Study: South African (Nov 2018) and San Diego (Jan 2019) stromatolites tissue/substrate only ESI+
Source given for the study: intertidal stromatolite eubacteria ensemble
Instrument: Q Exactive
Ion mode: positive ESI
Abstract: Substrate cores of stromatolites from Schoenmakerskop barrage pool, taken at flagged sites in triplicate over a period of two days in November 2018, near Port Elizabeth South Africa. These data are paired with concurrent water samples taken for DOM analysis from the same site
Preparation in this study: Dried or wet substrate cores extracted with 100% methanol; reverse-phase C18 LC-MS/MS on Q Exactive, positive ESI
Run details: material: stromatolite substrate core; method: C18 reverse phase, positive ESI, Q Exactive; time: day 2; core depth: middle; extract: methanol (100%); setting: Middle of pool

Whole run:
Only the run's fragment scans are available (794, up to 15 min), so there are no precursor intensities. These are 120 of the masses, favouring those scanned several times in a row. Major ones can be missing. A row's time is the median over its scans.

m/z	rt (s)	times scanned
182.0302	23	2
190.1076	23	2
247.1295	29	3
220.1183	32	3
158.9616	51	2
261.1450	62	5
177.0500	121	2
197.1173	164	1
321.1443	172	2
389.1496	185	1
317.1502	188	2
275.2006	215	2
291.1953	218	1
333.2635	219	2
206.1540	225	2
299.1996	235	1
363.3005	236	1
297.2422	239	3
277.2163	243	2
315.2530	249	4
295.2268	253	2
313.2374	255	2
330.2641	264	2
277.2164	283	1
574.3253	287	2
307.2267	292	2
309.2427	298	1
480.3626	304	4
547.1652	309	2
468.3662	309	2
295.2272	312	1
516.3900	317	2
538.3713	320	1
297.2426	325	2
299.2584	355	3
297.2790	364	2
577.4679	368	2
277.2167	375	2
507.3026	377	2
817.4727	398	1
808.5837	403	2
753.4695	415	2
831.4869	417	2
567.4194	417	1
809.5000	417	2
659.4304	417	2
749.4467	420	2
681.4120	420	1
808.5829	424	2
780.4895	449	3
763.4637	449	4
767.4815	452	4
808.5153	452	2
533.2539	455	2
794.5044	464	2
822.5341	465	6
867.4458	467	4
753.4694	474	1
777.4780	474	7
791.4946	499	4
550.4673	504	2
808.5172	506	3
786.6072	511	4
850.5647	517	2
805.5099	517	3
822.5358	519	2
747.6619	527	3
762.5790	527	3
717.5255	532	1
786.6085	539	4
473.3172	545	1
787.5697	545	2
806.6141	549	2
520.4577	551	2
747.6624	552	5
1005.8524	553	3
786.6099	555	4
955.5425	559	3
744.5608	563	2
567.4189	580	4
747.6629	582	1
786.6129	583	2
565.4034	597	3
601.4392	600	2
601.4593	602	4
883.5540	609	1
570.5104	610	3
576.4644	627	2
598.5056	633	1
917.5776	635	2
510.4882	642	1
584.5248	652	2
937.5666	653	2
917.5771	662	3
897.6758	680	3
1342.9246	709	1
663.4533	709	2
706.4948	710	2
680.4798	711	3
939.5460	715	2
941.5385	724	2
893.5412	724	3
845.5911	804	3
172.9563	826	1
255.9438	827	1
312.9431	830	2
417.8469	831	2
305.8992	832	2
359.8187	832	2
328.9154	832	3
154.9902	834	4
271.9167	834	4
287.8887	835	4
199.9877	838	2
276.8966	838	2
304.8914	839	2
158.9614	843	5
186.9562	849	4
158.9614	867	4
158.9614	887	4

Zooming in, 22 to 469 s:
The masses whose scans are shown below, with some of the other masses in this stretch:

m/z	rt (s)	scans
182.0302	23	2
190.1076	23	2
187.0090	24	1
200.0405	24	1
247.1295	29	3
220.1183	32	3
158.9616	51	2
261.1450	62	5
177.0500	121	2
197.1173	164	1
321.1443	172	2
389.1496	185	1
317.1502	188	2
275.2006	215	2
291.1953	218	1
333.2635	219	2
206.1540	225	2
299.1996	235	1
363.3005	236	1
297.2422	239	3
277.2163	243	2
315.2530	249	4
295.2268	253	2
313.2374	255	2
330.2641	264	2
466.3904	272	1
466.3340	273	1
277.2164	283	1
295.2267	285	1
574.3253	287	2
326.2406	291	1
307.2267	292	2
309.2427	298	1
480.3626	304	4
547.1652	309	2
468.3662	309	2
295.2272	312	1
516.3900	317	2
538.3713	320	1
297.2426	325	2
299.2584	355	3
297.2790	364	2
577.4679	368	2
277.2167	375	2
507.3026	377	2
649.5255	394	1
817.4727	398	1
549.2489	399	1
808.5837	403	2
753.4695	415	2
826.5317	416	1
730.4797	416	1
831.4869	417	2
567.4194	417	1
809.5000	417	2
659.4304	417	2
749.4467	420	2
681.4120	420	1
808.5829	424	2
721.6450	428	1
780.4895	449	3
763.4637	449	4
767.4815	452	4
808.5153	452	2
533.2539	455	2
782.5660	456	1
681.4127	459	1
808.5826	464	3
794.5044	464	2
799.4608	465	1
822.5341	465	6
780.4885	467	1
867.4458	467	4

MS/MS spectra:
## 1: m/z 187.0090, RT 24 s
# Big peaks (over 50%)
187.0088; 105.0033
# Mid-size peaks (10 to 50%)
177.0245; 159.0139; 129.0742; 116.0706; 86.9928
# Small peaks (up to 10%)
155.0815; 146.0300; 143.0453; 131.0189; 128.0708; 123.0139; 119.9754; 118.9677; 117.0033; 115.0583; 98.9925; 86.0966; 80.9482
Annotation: Neutral losses: CO to 159.0139. Formula: undetermined. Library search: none.

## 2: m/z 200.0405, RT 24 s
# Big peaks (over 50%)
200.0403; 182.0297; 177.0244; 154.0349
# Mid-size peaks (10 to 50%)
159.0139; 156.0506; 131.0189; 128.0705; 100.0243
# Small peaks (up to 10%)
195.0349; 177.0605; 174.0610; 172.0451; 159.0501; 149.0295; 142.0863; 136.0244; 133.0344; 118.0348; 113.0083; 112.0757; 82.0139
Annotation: Neutral losses: H2O to 182.0297, CO to 172.0451, CO2 to 156.0506, CH2O2 to 154.0349. Formula: undetermined. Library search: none.

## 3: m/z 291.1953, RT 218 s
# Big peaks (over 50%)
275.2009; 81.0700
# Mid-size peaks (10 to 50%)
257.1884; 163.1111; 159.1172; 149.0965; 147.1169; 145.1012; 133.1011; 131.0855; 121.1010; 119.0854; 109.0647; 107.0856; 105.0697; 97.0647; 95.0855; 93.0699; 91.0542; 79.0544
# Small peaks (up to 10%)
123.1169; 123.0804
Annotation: Ion formula C18H27O3+; adduct and structure open.
Peaks:
  79.0544 C6H7+
  81.0700 C6H9+
  91.0542 C7H7+
  93.0699 C7H9+
  95.0855 C7H11+
  97.0647 C6H9O+
  105.0697 C8H9+
  107.0856 C8H11+
  109.0647 C7H9O+
  119.0854 C9H11+
  121.1010 C9H13+
  123.0804 C8H11O+
  123.1169 C9H15+
  131.0855 C10H11+
  133.1011 C10H13+
  145.1012 C11H13+
  147.1169 C11H15+
  149.0965 C10H13O+
  159.1172 C12H15+
  163.1111 C11H15O+

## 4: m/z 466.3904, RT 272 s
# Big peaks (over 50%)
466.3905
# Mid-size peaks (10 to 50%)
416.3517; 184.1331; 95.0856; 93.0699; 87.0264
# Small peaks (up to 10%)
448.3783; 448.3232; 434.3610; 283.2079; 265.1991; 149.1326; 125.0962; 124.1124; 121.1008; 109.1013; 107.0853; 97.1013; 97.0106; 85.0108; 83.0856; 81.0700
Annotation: Tentative composition C28H52NO4+.
Peaks:
  81.0700 C6H9+
  83.0856 C6H11+
  93.0699 C7H9+
  95.0856 C7H11+
  97.1013 C7H13+
  107.0853 C8H11+
  109.1013 C8H13+
  121.1008 C9H13+
  124.1124 C8H14N+
  125.0962 C8H13O+
  149.1326 C11H17+
  184.1331 C10H18NO2+
  416.3517 C27H46NO2+
  434.3610 C27H48NO3+
  448.3783 C28H50NO3+
  466.3905 C28H52NO4+ (precursor)

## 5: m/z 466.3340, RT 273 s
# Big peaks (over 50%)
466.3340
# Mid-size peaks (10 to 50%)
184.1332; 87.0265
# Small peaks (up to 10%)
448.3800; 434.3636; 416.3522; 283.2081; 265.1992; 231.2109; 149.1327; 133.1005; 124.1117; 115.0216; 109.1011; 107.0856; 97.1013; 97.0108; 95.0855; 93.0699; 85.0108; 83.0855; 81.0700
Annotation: By mass alone: 149.1327 C11H17+, 133.1005 C10H13+, 124.1117 C8H14N+, 109.1011 C8H13+, 107.0856 C8H11+, 97.1013 C7H13+, 95.0855 C7H11+, 93.0699 C7H9+, 83.0855 C6H11+, 81.0700 C6H9+. Formula candidates: C27H48NO3S+, score 0.41. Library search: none.

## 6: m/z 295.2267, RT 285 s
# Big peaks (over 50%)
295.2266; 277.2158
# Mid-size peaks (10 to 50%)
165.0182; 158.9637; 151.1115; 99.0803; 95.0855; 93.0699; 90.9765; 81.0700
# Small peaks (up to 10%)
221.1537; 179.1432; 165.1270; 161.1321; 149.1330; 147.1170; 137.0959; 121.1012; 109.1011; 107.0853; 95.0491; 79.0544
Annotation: C18H31O3+; most likely C18H30O3 as [M+H]+. No structure assigned.
Peaks:
  79.0544 C6H7+
  81.0700 C6H9+
  93.0699 C7H9+
  95.0491 C6H7O+
  95.0855 C7H11+
  99.0803 C6H11O+
  107.0853 C8H11+
  109.1011 C8H13+
  121.1012 C9H13+
  137.0959 C9H13O+
  147.1170 C11H15+
  149.1330 C11H17+
  151.1115 C10H15O+
  161.1321 C12H17+
  165.1270 C11H17O+
  179.1432 C12H19O+
  221.1537 C14H21O2+
  277.2158 C18H29O2+
  295.2266 C18H31O3+ (precursor)

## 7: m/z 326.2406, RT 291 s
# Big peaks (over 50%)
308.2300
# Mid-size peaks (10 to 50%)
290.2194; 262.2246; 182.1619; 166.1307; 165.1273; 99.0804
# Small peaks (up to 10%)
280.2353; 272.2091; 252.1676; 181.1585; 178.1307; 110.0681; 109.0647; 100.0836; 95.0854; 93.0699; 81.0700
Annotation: Tentative composition C19H33O4+. What was isolated is the M+1 isotope of that ion.

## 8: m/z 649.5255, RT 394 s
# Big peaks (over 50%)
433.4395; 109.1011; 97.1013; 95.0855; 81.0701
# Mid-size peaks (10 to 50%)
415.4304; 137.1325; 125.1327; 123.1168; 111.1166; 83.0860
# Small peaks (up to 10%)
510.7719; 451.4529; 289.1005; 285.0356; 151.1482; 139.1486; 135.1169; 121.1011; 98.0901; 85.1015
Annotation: Ion formula C36H73O9+; adduct and structure open. Likely class: Fatty Acyls.
Peaks:
  81.0701 C6H9+
  83.0860 C6H11+
  85.1015 C6H13+
  95.0855 C7H11+
  97.1013 C7H13+
  109.1011 C8H13+
  111.1166 C8H15+
  121.1011 C9H13+
  123.1168 C9H15+
  125.1327 C9H17+
  135.1169 C10H15+
  137.1325 C10H17+
  139.1486 C10H19+
  151.1482 C11H19+
  451.4529 C30H59O2+

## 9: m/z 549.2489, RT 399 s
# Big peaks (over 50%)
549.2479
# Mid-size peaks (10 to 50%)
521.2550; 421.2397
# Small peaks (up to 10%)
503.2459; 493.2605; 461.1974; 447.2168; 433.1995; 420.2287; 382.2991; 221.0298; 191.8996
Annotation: Neutral losses: CO to 521.2550. Formula candidates: C27H42NaO8S+, score 0.18. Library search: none.

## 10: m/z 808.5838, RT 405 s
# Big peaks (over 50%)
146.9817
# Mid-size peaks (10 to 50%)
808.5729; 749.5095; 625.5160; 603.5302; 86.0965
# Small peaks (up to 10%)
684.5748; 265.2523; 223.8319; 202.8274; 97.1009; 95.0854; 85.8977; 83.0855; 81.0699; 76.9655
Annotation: C44H84NNaO8P+; most likely C44H84NO8P as [M+Na]+. No structure assigned. Likely class: Glycerophospholipids.
Peaks:
  81.0699 C6H9+
  83.0855 C6H11+
  86.0965 C5H12N+
  95.0854 C7H11+
  97.1009 C7H13+
  146.9817 C2H5NaO4P+
  265.2523 C18H33O+
  603.5302 C37H72NaO4+
  749.5095 C41H75NaO8P+
  808.5729 C44H84NNaO8P+ (precursor)

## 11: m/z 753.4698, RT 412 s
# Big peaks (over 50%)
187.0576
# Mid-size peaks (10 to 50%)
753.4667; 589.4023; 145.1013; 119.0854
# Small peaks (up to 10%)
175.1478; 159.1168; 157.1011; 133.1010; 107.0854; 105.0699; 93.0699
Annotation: C46H66NaO7+; most likely C46H66O7 as [M+Na]+. No structure assigned.
Peaks:
  93.0699 C7H9+
  105.0699 C8H9+
  107.0854 C8H11+
  119.0854 C9H11+
  133.1010 C10H13+
  145.1013 C11H13+
  157.1011 C12H13+
  159.1168 C12H15+
  175.1478 C13H19+
  187.0576 C6H12NaO5+
  589.4023 C40H54NaO2+
  753.4667 C46H66NaO7+ (precursor)
Structure candidates for C46H66O7 [M+Na]+, most likely first:
  0.16 Myxoxanthophyll, CC(C=CC=C(C)C=CC=C(C)C=CC(OC1OC(C)C(O)C(O)C1O)C(C)(C)O)=CC=CC=C(C)C=CC=C(C)C=CC1=C(C)CC(O)CC1(C)C
  0.84 other

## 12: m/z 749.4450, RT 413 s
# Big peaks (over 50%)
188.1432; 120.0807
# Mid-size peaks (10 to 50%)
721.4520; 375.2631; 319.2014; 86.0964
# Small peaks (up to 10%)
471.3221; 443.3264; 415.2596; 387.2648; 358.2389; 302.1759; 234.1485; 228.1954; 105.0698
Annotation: Neutral losses: CO to 721.4520. By mass alone: 120.0807 C8H10N+, 105.0698 C8H9+, 86.0964 C5H12N+. Formula: undetermined. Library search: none.

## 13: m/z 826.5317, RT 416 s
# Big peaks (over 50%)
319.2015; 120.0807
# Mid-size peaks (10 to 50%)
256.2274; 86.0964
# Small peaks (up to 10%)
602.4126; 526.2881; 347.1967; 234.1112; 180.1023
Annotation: By mass alone: 120.0807 C8H10N+, 86.0964 C5H12N+. Formula: undetermined. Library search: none.

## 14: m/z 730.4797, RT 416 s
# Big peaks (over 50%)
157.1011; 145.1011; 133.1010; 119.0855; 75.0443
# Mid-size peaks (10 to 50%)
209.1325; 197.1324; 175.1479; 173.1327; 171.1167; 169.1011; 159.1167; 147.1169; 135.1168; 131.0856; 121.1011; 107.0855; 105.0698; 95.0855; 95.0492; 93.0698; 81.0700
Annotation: By mass alone: 173.1327 C13H17+, 171.1167 C13H15+, 169.1011 C13H13+, 159.1167 C12H15+, 157.1011 C12H13+, 147.1169 C11H15+, 145.1011 C11H13+, 135.1168 C10H15+, 133.1010 C10H13+, 131.0856 C10H11+, 121.1011 C9H13+, 119.0855 C9H11+, 107.0855 C8H11+, 105.0698 C8H9+, 95.0855 C7H11+, 95.0492 C6H7O+, 93.0698 C7H9+, 81.0700 C6H9+, 75.0443 C3H7O2+. Formula candidates: C42H69NO7P+, score 0.31. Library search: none.

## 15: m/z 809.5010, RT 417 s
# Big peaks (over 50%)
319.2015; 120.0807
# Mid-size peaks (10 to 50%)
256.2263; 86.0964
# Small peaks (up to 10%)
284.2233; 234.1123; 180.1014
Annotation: By mass alone: 120.0807 C8H10N+, 86.0964 C5H12N+. Formula: undetermined. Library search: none.

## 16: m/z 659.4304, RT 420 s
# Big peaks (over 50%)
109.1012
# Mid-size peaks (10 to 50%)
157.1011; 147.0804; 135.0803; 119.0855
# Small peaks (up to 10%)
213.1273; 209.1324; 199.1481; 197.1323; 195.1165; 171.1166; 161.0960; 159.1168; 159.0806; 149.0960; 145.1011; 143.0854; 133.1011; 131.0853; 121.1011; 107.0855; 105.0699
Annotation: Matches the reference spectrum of Fucoxanthin. Formula C42H58O6, ion [M+H]+, structure CC(=O)OC1CC(C)(C)C(=C=CC(C)=CC=CC(C)=CC=CC=C(C)C=CC=C(C)C(=O)CC23OC2(C)CC(O)CC3(C)C)C(C)(O)C1. Regioisomers cannot be ruled out by MS2.
Peaks:
  105.0699 C8H9+
  107.0855 C8H11+
  109.1012 C8H13+
  119.0855 C9H11+
  121.1011 C9H13+
  131.0853 C10H11+
  133.1011 C10H13+
  135.0803 C9H11O+
  143.0854 C11H11+
  145.1011 C11H13+
  147.0804 C10H11O+
  149.0960 C10H13O+
  157.1011 C12H13+
  159.0806 C11H11O+
  159.1168 C12H15+
  161.0960 C11H13O+
  171.1166 C13H15+
  195.1165 C15H15+
  197.1323 C15H17+
  199.1481 C15H19+
  209.1324 C16H17+
  213.1273 C15H17O+

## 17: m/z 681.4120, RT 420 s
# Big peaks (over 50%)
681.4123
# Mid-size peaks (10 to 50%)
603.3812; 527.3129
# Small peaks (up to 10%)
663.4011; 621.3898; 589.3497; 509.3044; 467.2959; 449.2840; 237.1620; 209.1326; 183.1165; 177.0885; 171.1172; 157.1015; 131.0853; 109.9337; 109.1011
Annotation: Comes out with scan 16, and the two masses fit one molecule, C42H58O6, as [M+H]+ there and [M+Na]+ here. Tentatively Fucoxanthin, CC(=O)OC1CC(C)(C)C(=C=CC(C)=CC=CC(C)=CC=CC=C(C)C=CC=C(C)C(=O)CC23OC2(C)CC(O)CC3(C)C)C(C)(O)C1 (C42H58O6, [M+Na]+).
Peaks:
  109.1011 C8H13+
  131.0853 C10H11+
  157.1015 C12H13+
  171.1172 C13H15+
  177.0885 C9H14NaO2+
  183.1165 C14H15+
  209.1326 C16H17+
  449.2840 C33H37O+
  467.2959 C33H39O2+
  527.3129 C33H44NaO4+
  621.3898 C40H54NaO4+
  663.4011 C42H56NaO5+
  681.4123 C42H58NaO6+ (precursor)
Structure candidates for C42H58O6 [M+Na]+, most likely first:
  0.67 Fucoxanthin, CC(=O)OC1CC(C)(C)C(=C=CC(C)=CC=CC(C)=CC=CC=C(C)C=CC=C(C)C(=O)CC23OC2(C)CC(O)CC3(C)C)C(C)(O)C1
  0.33 other

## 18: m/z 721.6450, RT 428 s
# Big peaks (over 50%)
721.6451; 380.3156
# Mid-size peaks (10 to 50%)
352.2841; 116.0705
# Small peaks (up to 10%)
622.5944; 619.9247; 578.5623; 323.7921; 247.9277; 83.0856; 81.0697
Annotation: Formula candidates: C44H85N2O5+, score 0.65. Assuming C44H85N2O5+: assigned ions: 622.5944 C43H76NO+, 380.3156 C23H42NO3+, 352.2841 C21H38NO3+, 116.0705 C5H10NO2+, 83.0856 C6H11+, 81.0697 C6H9+. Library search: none.

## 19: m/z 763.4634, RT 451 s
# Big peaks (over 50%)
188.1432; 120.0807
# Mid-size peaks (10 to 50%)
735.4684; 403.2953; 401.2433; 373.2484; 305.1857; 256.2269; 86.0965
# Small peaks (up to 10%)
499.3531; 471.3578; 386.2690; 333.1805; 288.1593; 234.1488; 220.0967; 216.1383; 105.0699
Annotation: C43H63N4O8+; most likely C43H62N4O8 as [M+H]+. No structure assigned.
Peaks:
  86.0965 C5H12N+
  105.0699 C8H9+
  120.0807 C8H10N+
  188.1432 C13H18N+
  216.1383 C14H18NO+
  220.0967 C12H14NO3+
  234.1488 C14H20NO2+
  256.2269 C15H30NO2+
  288.1593 C17H22NO3+
  305.1857 C17H25N2O3+
  333.1805 C18H25N2O4+
  373.2484 C22H33N2O3+
  386.2690 C24H36NO3+
  401.2433 C23H33N2O4+
  403.2953 C24H39N2O3+
  471.3578 C29H47N2O3+
  499.3531 C30H47N2O4+
  735.4684 C42H63N4O7+

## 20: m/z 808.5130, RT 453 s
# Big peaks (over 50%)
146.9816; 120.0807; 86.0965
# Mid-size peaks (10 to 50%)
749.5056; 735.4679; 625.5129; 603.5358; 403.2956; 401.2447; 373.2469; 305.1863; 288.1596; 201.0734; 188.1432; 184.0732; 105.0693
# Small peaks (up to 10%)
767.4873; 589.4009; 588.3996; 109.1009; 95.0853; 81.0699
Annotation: Tentative composition C44H75NO10P+. A better scan would help confirm this.
Peaks:
  81.0699 C6H9+
  86.0965 C5H12N+
  95.0853 C7H11+
  105.0693 C8H9+
  109.1009 C8H13+
  120.0807 C8H10N+
  184.0732 C5H15NO4P+
  188.1432 C13H18N+
  288.1596 C17H22NO3+
  305.1863 C15H30O4P+
  401.2447 C21H38O5P+
  403.2956 C22H44O4P+
  589.4009 C35H58O5P+
  603.5358 C39H71O4+
  767.4873 C42H72O10P+

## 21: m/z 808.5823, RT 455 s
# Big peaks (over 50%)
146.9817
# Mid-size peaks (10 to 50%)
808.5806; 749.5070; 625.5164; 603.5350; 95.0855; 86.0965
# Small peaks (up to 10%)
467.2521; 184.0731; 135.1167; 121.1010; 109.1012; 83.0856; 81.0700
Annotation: C44H84NNaO8P+; most likely C44H84NO8P as [M+Na]+. No structure assigned.
Peaks:
  81.0700 C6H9+
  83.0856 C6H11+
  86.0965 C5H12N+
  95.0855 C7H11+
  109.1012 C8H13+
  121.1010 C9H13+
  135.1167 C10H15+
  146.9817 C2H5NaO4P+
  467.2521 C23H41NaO6P+
  603.5350 C39H71O4+
  749.5070 C41H75NaO8P+
  808.5806 C44H84NNaO8P+ (precursor)

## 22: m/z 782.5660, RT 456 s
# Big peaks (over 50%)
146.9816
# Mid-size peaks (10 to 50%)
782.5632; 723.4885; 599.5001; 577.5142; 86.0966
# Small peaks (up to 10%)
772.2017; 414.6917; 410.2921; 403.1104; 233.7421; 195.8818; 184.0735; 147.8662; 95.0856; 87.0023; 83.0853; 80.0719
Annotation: Probably PC 34:1, C42H82NO8P, as [M+Na]+.
Peaks:
  83.0853 C6H11+
  86.0966 C5H12N+
  95.0856 C7H11+
  146.9816 C2H5NaO4P+
  577.5142 C35H70NaO4+
  599.5001 C37H68NaO4+
  782.5632 C42H82NNaO8P+ (precursor)

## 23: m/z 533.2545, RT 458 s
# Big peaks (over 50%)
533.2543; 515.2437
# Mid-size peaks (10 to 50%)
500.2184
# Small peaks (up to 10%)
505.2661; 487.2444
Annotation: C33H33N4O3+; most likely C33H32N4O3 as [M+H]+. No structure assigned.
Peaks:
  500.2184 C32H28N4O2+•
  515.2437 C33H31N4O2+
  533.2543 C33H33N4O3+ (precursor)

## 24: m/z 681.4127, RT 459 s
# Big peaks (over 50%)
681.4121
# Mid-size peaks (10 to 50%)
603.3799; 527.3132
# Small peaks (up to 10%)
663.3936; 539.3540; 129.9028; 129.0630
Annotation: Likely Fucoxanthin, CC(=O)OC1CC(C)(C)C(=C=CC(C)=CC=CC(C)=CC=CC=C(C)C=CC=C(C)C(=O)CC23OC2(C)CC(O)CC3(C)C)C(C)(O)C1 or a close isomer (C42H58O6, [M+Na]+). Likely class: Prenol lipids.
Peaks:
  539.3540 C37H47O3+
  603.3799 C40H52NaO3+
  681.4121 C42H58NaO6+ (precursor)
Structure candidates for C42H58O6 [M+Na]+, most likely first:
  0.44 Fucoxanthin, CC(=O)OC1CC(C)(C)C(=C=CC(C)=CC=CC(C)=CC=CC=C(C)C=CC=C(C)C(=O)CC23OC2(C)CC(O)CC3(C)C)C(C)(O)C1
  0.05 CC(=O)OC1CC(C)(C)C2(C=CC(C)=CC=CC(C)=CC=CC=C(C)C=CC=C(C)C(=O)CC34OC3(C)CC(O)CC4(C)C)OC2(C)C1
  0.04 CC(=O)OC1CC(C)(C)C(=CCC(C)=CC=CC(C)=CC=CC=C(C)C=CC=C(C)C(=O)CC23OC2(C)CC(O)CC32CC2)C(C)(O)C1
  0.04 CC(=O)OC1CC(C)(C)C(=CCC(C)=CC=CC(C)=CC=CC=C(C)C=CC=C(C)C(=O)CC23OC2(C)CC(O)C2CC23C)C(C)(O)C1
  0.03 CC(=O)OC1CC(C)(C)C(=CCC(C)=CC=CC(C)=CCCC=C(C)C=CC=C(C)C(=O)CC23OC2(C)CC(O)C2CC23C)C2(O)CC12
  0.40 other

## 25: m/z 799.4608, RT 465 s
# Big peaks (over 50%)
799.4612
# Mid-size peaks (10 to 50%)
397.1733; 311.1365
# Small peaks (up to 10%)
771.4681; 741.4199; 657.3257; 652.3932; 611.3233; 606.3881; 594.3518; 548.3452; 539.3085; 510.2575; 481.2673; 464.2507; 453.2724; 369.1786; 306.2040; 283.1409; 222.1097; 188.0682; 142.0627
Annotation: C44H64N4NaO8+; most likely C44H64N4O8 as [M+Na]+. No structure assigned. Another ion of the same compound would help confirm this.
Peaks:
  142.0627 C8H9NNa+
  188.0682 C9H11NNaO2+
  222.1097 C10H17NNaO3+
  306.2040 C16H29NNaO3+
  311.1365 C16H20N2NaO3+
  369.1786 C19H26N2NaO4+
  464.2507 C25H35N3NaO4+
  548.3452 C31H47N3NaO4+
  657.3257 C35H46N4NaO7+
  771.4681 C43H64N4NaO7+
  799.4612 C44H64N4NaO8+ (precursor)

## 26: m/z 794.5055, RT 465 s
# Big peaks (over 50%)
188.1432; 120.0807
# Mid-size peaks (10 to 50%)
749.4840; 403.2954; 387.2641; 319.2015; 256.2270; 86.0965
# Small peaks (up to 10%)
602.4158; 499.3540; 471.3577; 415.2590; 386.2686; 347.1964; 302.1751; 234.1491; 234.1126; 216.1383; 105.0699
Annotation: Appears at about the same time as scan 25, and together they fit one molecule, C44H64N4O8, as [M+Na]+ there and [M+NH4]+ here. So this ion is probably C44H68N5O8+.
Peaks:
  86.0965 C5H12N+
  105.0699 C8H9+
  120.0807 C8H10N+
  188.1432 C13H18N+
  216.1383 C14H18NO+
  234.1126 C13H16NO3+
  234.1491 C14H20NO2+
  256.2270 C15H30NO2+
  302.1751 C18H24NO3+
  319.2015 C18H27N2O3+
  347.1964 C19H27N2O4+
  386.2686 C24H36NO3+
  387.2641 C23H35N2O3+
  403.2954 C24H39N2O3+
  415.2590 C24H35N2O4+
  471.3577 C29H47N2O3+
  499.3540 C30H47N2O4+
  602.4158 C34H56N3O6+
  749.4840 C43H65N4O7+

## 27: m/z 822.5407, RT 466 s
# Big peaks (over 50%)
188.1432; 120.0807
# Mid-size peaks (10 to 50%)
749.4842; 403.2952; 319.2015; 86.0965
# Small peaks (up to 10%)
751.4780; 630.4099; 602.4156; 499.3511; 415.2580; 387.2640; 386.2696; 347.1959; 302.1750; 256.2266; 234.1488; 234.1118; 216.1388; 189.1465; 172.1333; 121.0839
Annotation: By mass alone: 120.0807 C8H10N+, 86.0965 C5H12N+. Formula: undetermined. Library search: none.

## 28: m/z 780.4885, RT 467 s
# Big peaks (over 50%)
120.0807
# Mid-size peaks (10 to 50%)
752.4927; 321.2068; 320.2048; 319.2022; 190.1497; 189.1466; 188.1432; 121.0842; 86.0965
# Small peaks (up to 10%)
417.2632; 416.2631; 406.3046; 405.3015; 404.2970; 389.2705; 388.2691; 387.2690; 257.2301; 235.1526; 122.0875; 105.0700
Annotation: Tentative composition C43H66N5O8+. A better scan would help confirm this.
Peaks:
  86.0965 C5H12N+
  105.0700 C8H9+
  120.0807 C8H10N+
  188.1432 C13H18N+
  319.2022 C18H27N2O3+
  387.2690 C28H35O+
  389.2705 C25H33N4+
  406.3046 C23H40N3O3+
  416.2631 C21H38NO7+
  752.4927 C42H66N5O7+

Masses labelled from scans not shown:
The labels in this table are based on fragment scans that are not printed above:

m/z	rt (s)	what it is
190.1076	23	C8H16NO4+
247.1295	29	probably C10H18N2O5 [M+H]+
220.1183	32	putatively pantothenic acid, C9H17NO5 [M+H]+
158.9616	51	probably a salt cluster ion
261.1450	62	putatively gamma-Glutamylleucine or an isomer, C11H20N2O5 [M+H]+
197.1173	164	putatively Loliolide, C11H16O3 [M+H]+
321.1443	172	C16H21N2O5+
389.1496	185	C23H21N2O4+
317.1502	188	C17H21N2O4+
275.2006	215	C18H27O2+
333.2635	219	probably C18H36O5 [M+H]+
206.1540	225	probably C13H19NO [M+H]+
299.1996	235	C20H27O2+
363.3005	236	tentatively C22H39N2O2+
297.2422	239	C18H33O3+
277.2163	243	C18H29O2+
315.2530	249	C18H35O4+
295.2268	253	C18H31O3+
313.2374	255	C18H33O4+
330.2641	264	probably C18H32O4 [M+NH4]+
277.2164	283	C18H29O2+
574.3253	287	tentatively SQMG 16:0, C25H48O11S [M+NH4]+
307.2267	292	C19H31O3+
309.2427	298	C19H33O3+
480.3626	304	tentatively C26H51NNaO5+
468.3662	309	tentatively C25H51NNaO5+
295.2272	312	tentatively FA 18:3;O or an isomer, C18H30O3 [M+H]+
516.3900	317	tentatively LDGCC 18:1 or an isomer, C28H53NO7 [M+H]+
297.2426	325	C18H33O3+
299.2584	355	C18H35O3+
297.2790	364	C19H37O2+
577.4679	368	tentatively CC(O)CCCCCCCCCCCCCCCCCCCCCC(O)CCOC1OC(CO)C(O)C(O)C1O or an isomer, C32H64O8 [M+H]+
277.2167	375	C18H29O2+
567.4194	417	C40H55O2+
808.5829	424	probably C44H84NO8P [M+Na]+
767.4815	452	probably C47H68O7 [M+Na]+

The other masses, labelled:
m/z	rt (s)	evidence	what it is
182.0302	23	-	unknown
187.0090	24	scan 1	unknown
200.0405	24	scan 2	unknown
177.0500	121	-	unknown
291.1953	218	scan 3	C18H27O3+
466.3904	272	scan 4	tentatively C28H52NO4+
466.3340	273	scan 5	unknown
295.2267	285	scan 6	probably C18H30O3 [M+H]+
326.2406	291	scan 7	perhaps an isotope peak of C19H33O4+
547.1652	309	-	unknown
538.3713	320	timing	probably [M+Na]+ of the molecule that gives 516.3900 (tentatively LDGCC 18:1 or an isomer)
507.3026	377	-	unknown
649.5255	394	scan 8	C36H73O9+
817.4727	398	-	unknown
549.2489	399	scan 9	unknown
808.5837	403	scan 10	probably C44H84NO8P [M+Na]+
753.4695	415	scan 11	probably C46H66O7 [M+Na]+
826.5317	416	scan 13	unknown
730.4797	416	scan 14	unknown
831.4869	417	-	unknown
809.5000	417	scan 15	unknown
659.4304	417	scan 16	putatively Fucoxanthin, C42H58O6 [M+H]+
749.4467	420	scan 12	unknown
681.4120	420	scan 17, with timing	probably [M+Na]+ of the molecule that gives 659.4304 (putatively Fucoxanthin)
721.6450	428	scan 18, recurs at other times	unknown (perhaps background, or a peak's tail)
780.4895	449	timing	probably [M+NH4]+ of the molecule that gives 763.4637 (C43H62N4O8)
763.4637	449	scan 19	probably C43H62N4O8 [M+H]+
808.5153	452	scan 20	tentatively C44H75NO10P+
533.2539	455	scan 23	probably C33H32N4O3 [M+H]+
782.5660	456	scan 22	likely PC 34:1, C42H82NO8P [M+Na]+
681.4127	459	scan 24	likely Fucoxanthin or an isomer, C42H58O6 [M+Na]+
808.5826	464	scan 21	probably C44H84NO8P [M+Na]+
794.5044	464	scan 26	probably C44H64N4O8 [M+NH4]+
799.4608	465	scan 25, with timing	probably [M+Na]+ of the molecule that gives 794.5044 (C44H64N4O8)
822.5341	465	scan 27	unknown
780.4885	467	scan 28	tentatively C43H66N5O8+
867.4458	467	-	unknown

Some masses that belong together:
- At 317 s, 2 masses probably come from one molecule, tentatively LDGCC 18:1 or an isomer (C28H53NO7): 516.3900 [M+H]+ and 538.3713 [M+Na]+.
- At 417 s, 2 masses probably come from one molecule, putatively Fucoxanthin (C42H58O6): 659.4304 [M+H]+ and 681.4120 [M+Na]+.
- At 449 s, 2 masses probably come from one molecule, C43H62N4O8: 763.4637 [M+H]+ and 780.4895 [M+NH4]+.
- At 464 s, 2 masses probably come from one molecule, C44H64N4O8: 794.5044 [M+NH4]+ and 799.4608 [M+Na]+.